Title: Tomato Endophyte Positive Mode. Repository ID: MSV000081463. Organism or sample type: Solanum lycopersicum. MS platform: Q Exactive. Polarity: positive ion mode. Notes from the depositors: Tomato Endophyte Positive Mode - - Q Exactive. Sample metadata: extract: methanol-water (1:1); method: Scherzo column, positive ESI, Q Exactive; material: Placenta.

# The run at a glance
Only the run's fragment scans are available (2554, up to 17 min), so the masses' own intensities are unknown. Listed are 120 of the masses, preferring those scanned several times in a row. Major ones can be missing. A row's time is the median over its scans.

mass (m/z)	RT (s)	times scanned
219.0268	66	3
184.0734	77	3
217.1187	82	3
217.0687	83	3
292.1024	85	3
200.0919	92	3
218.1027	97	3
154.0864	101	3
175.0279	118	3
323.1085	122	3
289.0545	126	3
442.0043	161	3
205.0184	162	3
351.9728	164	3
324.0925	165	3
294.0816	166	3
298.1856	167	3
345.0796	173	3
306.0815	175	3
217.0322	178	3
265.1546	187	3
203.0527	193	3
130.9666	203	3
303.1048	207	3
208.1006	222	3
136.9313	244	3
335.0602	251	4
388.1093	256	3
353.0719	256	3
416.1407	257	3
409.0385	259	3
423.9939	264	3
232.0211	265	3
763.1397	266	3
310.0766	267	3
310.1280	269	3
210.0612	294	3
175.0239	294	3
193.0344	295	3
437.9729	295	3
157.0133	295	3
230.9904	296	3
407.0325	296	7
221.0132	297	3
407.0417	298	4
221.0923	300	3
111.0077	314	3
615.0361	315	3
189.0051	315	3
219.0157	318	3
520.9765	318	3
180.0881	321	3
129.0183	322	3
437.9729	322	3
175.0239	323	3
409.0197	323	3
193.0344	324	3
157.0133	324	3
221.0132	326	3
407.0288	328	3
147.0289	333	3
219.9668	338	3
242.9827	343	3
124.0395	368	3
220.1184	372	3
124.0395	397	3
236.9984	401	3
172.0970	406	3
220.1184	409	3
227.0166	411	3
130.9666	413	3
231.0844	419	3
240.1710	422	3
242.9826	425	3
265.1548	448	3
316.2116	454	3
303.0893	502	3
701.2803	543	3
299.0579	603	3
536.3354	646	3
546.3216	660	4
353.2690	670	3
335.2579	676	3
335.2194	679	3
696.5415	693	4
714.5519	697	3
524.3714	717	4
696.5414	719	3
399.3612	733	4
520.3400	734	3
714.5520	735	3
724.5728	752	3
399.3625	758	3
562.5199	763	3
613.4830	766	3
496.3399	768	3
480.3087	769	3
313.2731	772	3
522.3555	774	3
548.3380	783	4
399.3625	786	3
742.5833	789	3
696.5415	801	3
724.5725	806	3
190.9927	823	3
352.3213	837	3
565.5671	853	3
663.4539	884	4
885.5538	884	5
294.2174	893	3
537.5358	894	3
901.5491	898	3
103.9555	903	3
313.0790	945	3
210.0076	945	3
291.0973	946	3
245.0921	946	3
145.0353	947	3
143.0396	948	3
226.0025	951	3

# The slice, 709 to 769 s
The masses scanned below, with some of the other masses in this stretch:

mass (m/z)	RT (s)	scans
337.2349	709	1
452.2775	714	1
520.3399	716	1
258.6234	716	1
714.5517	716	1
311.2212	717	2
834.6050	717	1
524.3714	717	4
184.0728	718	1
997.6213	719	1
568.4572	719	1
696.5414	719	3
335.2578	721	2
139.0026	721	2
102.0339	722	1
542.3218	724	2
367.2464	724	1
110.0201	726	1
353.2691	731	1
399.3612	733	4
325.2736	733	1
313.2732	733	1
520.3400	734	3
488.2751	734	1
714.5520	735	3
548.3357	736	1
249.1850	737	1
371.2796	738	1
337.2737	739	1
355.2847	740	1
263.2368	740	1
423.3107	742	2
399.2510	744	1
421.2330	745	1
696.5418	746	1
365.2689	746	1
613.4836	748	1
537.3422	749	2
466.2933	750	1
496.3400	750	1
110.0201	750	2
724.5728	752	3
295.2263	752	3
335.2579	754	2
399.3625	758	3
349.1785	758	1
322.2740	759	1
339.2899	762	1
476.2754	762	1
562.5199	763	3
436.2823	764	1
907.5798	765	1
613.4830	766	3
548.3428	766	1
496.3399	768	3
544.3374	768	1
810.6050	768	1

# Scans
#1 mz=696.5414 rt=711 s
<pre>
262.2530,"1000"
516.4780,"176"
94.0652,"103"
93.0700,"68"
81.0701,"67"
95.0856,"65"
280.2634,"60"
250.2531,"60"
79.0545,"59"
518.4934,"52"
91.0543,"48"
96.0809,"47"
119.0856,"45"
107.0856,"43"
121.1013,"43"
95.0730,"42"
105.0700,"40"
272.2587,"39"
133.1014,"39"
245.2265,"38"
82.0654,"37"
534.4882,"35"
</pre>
Precursor loses C6H12O6 to 516.4780. Assigned product ions: 516.4780 C34H62NO2+, 262.2530 C18H32N+, 95.0856 C7H11+, 94.0652 C6H8N+, 93.0700 C7H9+, 81.0701 C6H9+. Tentatively the lipid HexCer 34:3;O2 (C40H73NO8, [M+H]+).

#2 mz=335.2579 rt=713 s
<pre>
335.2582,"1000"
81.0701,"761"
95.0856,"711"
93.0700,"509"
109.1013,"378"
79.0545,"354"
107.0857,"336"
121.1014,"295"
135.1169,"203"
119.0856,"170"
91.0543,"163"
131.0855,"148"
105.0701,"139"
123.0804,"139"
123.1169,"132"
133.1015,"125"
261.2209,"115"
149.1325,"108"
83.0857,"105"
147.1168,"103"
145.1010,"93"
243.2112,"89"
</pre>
Assigned ions: 95.0856 C7H11+, 81.0701 C6H9+. Tentatively the lipid MG 18:3 (C21H36O4, [M+H-H2O]+).

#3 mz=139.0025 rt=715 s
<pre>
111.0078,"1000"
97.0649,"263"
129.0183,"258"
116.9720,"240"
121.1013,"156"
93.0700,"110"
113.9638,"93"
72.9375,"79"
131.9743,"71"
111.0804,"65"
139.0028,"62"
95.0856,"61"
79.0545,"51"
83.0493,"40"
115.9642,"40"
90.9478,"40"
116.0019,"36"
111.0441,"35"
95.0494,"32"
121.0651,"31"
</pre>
Precursor loses CO to 111.0078. Composition C6H3O4+; not identified further.

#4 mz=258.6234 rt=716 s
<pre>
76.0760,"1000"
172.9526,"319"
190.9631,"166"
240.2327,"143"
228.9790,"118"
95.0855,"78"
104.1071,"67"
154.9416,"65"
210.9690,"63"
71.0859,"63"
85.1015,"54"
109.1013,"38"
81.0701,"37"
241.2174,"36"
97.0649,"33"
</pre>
Unknown.

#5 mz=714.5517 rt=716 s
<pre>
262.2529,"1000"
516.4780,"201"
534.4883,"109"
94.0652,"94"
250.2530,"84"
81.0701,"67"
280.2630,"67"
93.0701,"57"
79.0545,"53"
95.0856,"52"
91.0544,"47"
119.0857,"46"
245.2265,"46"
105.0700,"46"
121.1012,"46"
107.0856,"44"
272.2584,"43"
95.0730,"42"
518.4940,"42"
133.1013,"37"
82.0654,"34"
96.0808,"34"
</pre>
Precursor loses C6H12O6 to 534.4883. Assigned ions: 534.4883 C34H64NO3+, 516.4780 C34H62NO2+, 262.2529 C18H32N+, 250.2530 C17H32N+, 94.0652 C6H8N+, 81.0701 C6H9+. Tentatively the lipid HexCer 34:2;O3 (C40H75NO9, [M+H]+).

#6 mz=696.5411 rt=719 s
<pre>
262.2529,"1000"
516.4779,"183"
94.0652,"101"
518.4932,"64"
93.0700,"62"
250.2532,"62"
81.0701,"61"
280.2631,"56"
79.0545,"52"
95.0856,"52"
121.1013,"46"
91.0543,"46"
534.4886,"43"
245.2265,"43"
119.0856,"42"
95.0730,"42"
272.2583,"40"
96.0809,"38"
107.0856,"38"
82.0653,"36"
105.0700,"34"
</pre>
Elutes with scan 5, and together they fit one molecule, C40H75NO9, as [M+H]+ there and [M+H-H2O]+ here. Going by this scan only: Precursor loses C6H12O6 to 516.4779. Peaks explained: 518.4932 C34H64NO2+, 516.4779 C34H62NO2+, 262.2529 C18H32N+, 250.2532 C17H32N+, 94.0652 C6H8N+, 93.0700 C7H9+. Tentatively the lipid HexCer 34:3;O2 (C40H73NO8, [M+H]+).

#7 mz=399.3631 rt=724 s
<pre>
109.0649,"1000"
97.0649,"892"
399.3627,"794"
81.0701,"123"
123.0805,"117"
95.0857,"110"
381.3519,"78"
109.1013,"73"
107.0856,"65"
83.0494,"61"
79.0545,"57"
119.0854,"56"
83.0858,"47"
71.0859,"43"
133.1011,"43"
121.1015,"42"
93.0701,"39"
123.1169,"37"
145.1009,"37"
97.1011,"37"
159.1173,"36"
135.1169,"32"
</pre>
[M+H]+ of C28H46O; best candidate, uncertain: campest-4-en-3-one, CC(C)C(C)CCC(C)C1CCC2C3CCC4=CC(=O)CCC4(C)C3CCC12C. Class: Steroids and steroid derivatives.
Chance of each structure for C28H46O [M+H]+: campest-4-en-3-one, CC(C)C(C)CCC(C)C1CCC2C3CCC4=CC(=O)CCC4(C)C3CCC12C: 0.70; CCC(C)CCCC(C)C1CCC2C3CCC4=CC(=O)CCC4(C)C3CCC12C: 0.03; something else: 0.27

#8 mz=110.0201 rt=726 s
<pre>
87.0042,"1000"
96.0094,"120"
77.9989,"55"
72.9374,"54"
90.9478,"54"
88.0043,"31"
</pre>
Likely inorganic or metal-containing ion.

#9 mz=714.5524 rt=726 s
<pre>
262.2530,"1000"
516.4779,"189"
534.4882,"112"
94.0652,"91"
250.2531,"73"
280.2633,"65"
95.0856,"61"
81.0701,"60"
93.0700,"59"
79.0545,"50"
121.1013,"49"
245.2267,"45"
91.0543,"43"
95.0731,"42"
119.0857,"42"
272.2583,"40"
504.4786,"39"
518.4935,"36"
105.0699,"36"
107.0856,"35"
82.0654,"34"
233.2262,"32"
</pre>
Precursor loses C6H12O6 to 534.4882. Fragment formulas: 534.4882 C34H64NO3+, 516.4779 C34H62NO2+, 262.2530 C18H32N+, 94.0652 C6H8N+. Tentatively the lipid HexCer 34:2;O3 (C40H75NO9, [M+H]+).

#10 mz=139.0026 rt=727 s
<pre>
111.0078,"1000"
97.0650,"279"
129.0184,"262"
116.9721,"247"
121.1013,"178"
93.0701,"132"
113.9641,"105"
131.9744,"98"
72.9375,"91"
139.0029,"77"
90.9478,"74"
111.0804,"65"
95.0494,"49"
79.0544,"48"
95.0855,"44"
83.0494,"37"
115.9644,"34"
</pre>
Precursor loses CO to 111.0078. Composition C6H3O4+; not identified further.

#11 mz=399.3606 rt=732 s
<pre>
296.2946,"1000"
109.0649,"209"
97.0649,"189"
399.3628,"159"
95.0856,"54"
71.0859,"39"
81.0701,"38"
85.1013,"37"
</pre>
Fragment formulas: 296.2946 C19H38NO+, 109.0649 C7H9O+, 97.0649 C6H9O+, 95.0856 C7H11+. Likely pendecamaine, CCCCCCCCCCCCCCCC(=O)NCCC[N+](C)(C)CC(=O)[O-] or a close isomer (C23H46N2O3, [M+H]+).

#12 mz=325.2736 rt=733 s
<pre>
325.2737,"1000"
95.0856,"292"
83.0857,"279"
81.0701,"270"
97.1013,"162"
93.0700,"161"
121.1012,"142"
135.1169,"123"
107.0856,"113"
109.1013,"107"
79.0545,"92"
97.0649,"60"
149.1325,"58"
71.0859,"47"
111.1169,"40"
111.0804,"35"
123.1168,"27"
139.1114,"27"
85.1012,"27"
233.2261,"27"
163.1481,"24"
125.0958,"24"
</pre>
Fragment formulas: 95.0856 C7H11+, 83.0857 C6H11+, 81.0701 C6H9+. Composition C20H37O3+; not identified further. Class: Glycerolipids.

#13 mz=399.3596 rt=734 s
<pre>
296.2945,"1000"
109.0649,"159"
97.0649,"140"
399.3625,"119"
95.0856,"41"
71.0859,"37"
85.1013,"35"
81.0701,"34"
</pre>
Assigned product ions: 296.2945 C19H38NO+, 109.0649 C7H9O+. Likely pendecamaine, CCCCCCCCCCCCCCCC(=O)NCCC[N+](C)(C)CC(=O)[O-] or a close isomer (C23H46N2O3, [M+H]+).

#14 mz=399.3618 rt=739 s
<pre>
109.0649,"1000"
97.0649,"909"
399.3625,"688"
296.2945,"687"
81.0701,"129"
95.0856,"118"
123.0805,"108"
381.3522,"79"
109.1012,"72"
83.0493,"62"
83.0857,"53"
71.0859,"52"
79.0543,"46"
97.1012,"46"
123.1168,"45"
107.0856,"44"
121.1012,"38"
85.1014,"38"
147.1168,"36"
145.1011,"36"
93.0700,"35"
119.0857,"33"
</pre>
Fragment formulas: 109.0649 C7H9O+, 97.0649 C6H9O+, 95.0856 C7H11+, 81.0701 C6H9+. [M+H]+ of C28H46O; best candidate, uncertain: campest-4-en-3-one, CC(C)C(C)CCC(C)C1CCC2C3CCC4=CC(=O)CCC4(C)C3CCC12C. Class: Steroids and steroid derivatives.
Chance of each structure for C28H46O [M+H]+: campest-4-en-3-one, CC(C)C(C)CCC(C)C1CCC2C3CCC4=CC(=O)CCC4(C)C3CCC12C: 0.69; CCC(C)CCCC(C)C1CCC2C3CCC4=CC(=O)CCC4(C)C3CCC12C: 0.03; something else: 0.28

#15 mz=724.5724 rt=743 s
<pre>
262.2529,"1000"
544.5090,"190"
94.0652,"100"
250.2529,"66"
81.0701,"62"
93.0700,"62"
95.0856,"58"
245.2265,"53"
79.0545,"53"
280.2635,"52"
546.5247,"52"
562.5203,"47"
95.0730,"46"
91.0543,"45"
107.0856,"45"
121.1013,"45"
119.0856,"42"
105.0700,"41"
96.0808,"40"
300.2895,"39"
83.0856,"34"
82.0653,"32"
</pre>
Precursor loses C6H12O6 to 544.5090. Fragment formulas: 544.5090 C36H66NO2+, 262.2529 C18H32N+, 250.2529 C17H32N+, 94.0652 C6H8N+. Likely the lipid HexCer 36:3;O2 (C42H77NO8, [M+H]+).

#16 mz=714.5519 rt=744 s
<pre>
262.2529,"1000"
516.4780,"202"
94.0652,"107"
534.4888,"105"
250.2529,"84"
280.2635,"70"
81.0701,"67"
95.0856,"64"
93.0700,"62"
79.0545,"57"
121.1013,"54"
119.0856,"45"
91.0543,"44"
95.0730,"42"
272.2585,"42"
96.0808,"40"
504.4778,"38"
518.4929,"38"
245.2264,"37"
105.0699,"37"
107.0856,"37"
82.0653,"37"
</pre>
Precursor loses C6H12O6 to 534.4888. Assigned product ions: 534.4888 C34H64NO3+, 516.4780 C34H62NO2+, 280.2635 C18H34NO+, 262.2529 C18H32N+, 250.2529 C17H32N+, 94.0652 C6H8N+. Tentatively the lipid HexCer 34:2;O3 (C40H75NO9, [M+H]+).

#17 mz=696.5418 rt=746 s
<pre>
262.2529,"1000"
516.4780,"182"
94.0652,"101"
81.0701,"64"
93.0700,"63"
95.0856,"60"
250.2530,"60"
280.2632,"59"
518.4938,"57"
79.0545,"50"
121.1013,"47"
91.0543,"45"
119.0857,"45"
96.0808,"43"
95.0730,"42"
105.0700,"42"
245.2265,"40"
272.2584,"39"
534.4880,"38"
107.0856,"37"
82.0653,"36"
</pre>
Precursor loses C6H12O6 to 516.4780. Tentatively the lipid HexCer 34:3;O2 (C40H73NO8, [M+H]+).

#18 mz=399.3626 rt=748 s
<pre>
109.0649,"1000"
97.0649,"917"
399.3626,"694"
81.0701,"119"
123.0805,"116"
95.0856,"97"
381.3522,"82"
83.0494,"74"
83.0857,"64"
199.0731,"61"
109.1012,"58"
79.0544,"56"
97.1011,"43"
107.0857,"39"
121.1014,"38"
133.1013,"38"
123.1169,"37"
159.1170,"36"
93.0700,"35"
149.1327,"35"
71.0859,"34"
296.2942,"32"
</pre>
Assigned product ions: 123.0805 C8H11O+, 109.0649 C7H9O+, 97.0649 C6H9O+, 81.0701 C6H9+. [M+H]+ of C28H46O; best candidate, uncertain: campest-4-en-3-one, CC(C)C(C)CCC(C)C1CCC2C3CCC4=CC(=O)CCC4(C)C3CCC12C. Class: Steroids and steroid derivatives.
Chance of each structure for C28H46O [M+H]+: campest-4-en-3-one, CC(C)C(C)CCC(C)C1CCC2C3CCC4=CC(=O)CCC4(C)C3CCC12C: 0.70; CCC(C)CCCC(C)C1CCC2C3CCC4=CC(=O)CCC4(C)C3CCC12C: 0.03; something else: 0.27

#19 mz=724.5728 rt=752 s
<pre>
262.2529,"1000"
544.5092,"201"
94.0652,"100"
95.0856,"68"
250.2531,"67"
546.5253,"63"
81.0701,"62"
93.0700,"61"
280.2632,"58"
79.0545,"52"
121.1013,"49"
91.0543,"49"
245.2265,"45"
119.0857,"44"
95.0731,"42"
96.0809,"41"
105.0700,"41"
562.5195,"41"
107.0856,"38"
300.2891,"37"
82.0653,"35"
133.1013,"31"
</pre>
Precursor loses C6H12O6 to 544.5092. Fragments: 544.5092 C36H66NO2+, 262.2529 C18H32N+. Likely the lipid HexCer 36:3;O2 (C42H77NO8, [M+H]+).

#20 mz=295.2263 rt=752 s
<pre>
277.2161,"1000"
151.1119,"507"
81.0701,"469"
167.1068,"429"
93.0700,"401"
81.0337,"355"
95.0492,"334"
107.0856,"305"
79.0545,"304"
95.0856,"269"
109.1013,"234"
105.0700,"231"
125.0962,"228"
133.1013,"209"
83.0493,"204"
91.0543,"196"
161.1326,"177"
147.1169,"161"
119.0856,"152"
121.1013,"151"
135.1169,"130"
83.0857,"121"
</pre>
Precursor loses H2O to 277.2161. Fragments: 277.2161 C18H29O2+, 151.1119 C10H15O+. Tentatively the lipid FA 18:3;O (C18H30O3, [M+H]+).

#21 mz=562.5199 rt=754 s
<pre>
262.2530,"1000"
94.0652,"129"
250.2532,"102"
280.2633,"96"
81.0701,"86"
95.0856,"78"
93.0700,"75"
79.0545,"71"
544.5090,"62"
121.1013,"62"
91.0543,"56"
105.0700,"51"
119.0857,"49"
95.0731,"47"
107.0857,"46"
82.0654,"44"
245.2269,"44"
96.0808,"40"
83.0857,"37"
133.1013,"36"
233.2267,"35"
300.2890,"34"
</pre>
Fragments: 262.2530 C18H32N+, 250.2532 C17H32N+, 94.0652 C6H8N+. Tentatively the lipid Cer 36:3;O2 (C36H67NO3, [M+H]+).

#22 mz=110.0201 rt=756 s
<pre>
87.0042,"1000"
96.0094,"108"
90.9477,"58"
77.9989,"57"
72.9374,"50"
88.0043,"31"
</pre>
Likely inorganic or metal-containing ion.

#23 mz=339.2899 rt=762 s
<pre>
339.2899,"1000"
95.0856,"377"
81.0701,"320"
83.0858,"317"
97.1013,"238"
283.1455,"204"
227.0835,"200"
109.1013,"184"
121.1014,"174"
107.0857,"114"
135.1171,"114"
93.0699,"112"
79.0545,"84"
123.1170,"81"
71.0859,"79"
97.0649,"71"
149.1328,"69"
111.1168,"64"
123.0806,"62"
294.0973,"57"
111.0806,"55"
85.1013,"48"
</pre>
Fragment formulas: 95.0856 C7H11+, 83.0858 C6H11+, 81.0701 C6H9+. Composition C21H39O3+; not identified further. Class: Glycerolipids.

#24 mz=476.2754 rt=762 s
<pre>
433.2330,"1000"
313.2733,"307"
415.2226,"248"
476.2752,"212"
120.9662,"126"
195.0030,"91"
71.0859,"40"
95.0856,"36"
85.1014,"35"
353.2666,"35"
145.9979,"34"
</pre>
Assigned ions: 433.2330 C19H39NaO7P+, 313.2733 C19H37O3+. LPE 16:0, C21H44NO7P, [M+Na]+ (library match). Belongs to lysophosphatidylethanolamine.

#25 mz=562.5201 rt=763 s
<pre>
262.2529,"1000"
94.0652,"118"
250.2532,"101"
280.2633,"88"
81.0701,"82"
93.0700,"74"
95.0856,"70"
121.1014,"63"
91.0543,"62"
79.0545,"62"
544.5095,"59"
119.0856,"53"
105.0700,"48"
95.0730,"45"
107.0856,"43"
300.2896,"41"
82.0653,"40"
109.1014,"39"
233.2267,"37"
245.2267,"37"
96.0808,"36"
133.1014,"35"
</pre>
Fragments: 280.2633 C18H34NO+, 262.2529 C18H32N+, 250.2532 C17H32N+, 94.0652 C6H8N+. Tentatively the lipid Cer 36:3;O2 (C36H67NO3, [M+H]+).

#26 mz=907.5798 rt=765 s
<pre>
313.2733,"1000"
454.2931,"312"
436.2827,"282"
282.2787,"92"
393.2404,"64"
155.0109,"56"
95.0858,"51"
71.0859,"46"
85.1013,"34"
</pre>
Appears at about the same time as scan 24, and the two masses fit one molecule, C21H44NO7P, as [M+Na]+ there and [2M+H]+ here. The ion is then C42H89N2O14P2+.

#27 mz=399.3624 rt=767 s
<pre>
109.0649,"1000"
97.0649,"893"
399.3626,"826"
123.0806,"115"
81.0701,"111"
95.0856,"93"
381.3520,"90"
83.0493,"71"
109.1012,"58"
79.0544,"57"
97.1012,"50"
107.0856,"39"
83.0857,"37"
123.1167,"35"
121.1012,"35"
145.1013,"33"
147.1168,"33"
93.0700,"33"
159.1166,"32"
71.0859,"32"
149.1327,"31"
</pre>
Fragments: 381.3520 C28H45+, 123.0806 C8H11O+, 109.0649 C7H9O+, 97.0649 C6H9O+, 95.0856 C7H11+, 81.0701 C6H9+. [M+H]+ of C28H46O; best candidate, uncertain: campest-4-en-3-one, CC(C)C(C)CCC(C)C1CCC2C3CCC4=CC(=O)CCC4(C)C3CCC12C. Class: Steroids and steroid derivatives.
Chance of each structure for C28H46O [M+H]+: campest-4-en-3-one, CC(C)C(C)CCC(C)C1CCC2C3CCC4=CC(=O)CCC4(C)C3CCC12C: 0.70; CCC(C)CCCC(C)C1CCC2C3CCC4=CC(=O)CCC4(C)C3CCC12C: 0.03; something else: 0.27

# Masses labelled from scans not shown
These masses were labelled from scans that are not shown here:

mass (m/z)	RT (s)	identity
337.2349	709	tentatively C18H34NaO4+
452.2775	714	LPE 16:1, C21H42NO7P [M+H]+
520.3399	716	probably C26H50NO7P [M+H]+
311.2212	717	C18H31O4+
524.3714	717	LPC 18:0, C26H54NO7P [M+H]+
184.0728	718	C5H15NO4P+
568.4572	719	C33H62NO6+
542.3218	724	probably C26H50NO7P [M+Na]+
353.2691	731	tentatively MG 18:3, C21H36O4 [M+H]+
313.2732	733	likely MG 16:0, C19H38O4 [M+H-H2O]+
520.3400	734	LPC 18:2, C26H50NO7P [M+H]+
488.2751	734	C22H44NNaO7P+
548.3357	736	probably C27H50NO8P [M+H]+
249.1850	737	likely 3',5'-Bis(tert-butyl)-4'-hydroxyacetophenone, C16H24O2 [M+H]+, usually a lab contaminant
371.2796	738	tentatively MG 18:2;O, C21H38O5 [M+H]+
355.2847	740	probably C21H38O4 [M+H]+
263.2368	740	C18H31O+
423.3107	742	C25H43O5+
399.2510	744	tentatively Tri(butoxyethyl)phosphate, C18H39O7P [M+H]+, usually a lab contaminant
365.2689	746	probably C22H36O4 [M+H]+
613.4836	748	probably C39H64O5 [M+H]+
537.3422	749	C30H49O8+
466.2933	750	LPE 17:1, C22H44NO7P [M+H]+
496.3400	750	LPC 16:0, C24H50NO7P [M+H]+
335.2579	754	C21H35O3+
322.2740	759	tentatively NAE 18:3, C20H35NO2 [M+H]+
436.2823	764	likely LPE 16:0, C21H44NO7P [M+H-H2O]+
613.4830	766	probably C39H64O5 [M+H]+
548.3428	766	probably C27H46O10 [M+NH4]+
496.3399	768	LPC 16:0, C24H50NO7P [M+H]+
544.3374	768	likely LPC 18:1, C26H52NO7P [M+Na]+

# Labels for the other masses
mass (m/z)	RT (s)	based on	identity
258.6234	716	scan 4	no label
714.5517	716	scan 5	tentatively HexCer 34:2;O3, C40H75NO9 [M+H]+
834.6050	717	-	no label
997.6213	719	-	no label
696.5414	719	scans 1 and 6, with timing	tentatively HexCer 34:3;O2, C40H73NO8 [M+H]+, though it may just be [M+H-H2O]+ of the molecule that gives 714.5517 (tentatively HexCer 34:2;O3)
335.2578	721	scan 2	tentatively MG 18:3, C21H36O4 [M+H-H2O]+
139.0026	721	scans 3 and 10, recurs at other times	probably C6H3O4+ (perhaps background, or a peak's tail)
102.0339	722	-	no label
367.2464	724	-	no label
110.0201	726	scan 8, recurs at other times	probably an inorganic or metal-containing ion (perhaps background, or a peak's tail)
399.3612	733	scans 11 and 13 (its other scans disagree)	likely pendecamaine or an isomer, C23H46N2O3 [M+H]+, usually a lab contaminant
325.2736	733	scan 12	C20H37O3+
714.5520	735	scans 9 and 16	tentatively HexCer 34:2;O3, C40H75NO9 [M+H]+
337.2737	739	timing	probably [M+H-H2O]+ of the molecule that gives 355.2847 (C21H38O4)
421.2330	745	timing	probably [M+Na]+ of the molecule that gives 399.2510 (tentatively Tri(butoxyethyl)phosphate), usually a lab contaminant
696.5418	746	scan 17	tentatively HexCer 34:3;O2, C40H73NO8 [M+H]+
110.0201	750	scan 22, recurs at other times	probably an inorganic or metal-containing ion (perhaps background, or a peak's tail)
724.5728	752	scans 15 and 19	likely HexCer 36:3;O2, C42H77NO8 [M+H]+
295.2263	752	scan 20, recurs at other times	tentatively FA 18:3;O, C18H30O3 [M+H]+ (perhaps background, or a peak's tail)
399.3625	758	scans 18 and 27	tentatively campest-4-en-3-one, C28H46O [M+H]+
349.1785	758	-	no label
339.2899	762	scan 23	C21H39O3+
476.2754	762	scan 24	putatively LPE 16:0, C21H44NO7P [M+Na]+
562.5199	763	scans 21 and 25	tentatively Cer 36:3;O2, C36H67NO3 [M+H]+
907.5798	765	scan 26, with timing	probably [2M+H]+ of the molecule that gives 476.2754 (putatively LPE 16:0)
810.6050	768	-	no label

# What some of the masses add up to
- At 740 s, 2 masses probably come from one molecule, C21H38O4: 355.2847 [M+H]+ and 337.2737 [M+H-H2O]+.
- At 744 s, 2 masses probably come from one molecule, tentatively Tri(butoxyethyl)phosphate (C18H39O7P), usually a lab contaminant: 399.2510 [M+H]+ and 421.2330 [M+Na]+.
- At 762 s, 2 masses probably come from one molecule, putatively LPE 16:0 (C21H44NO7P): 476.2754 [M+Na]+ and 907.5798 [2M+H]+.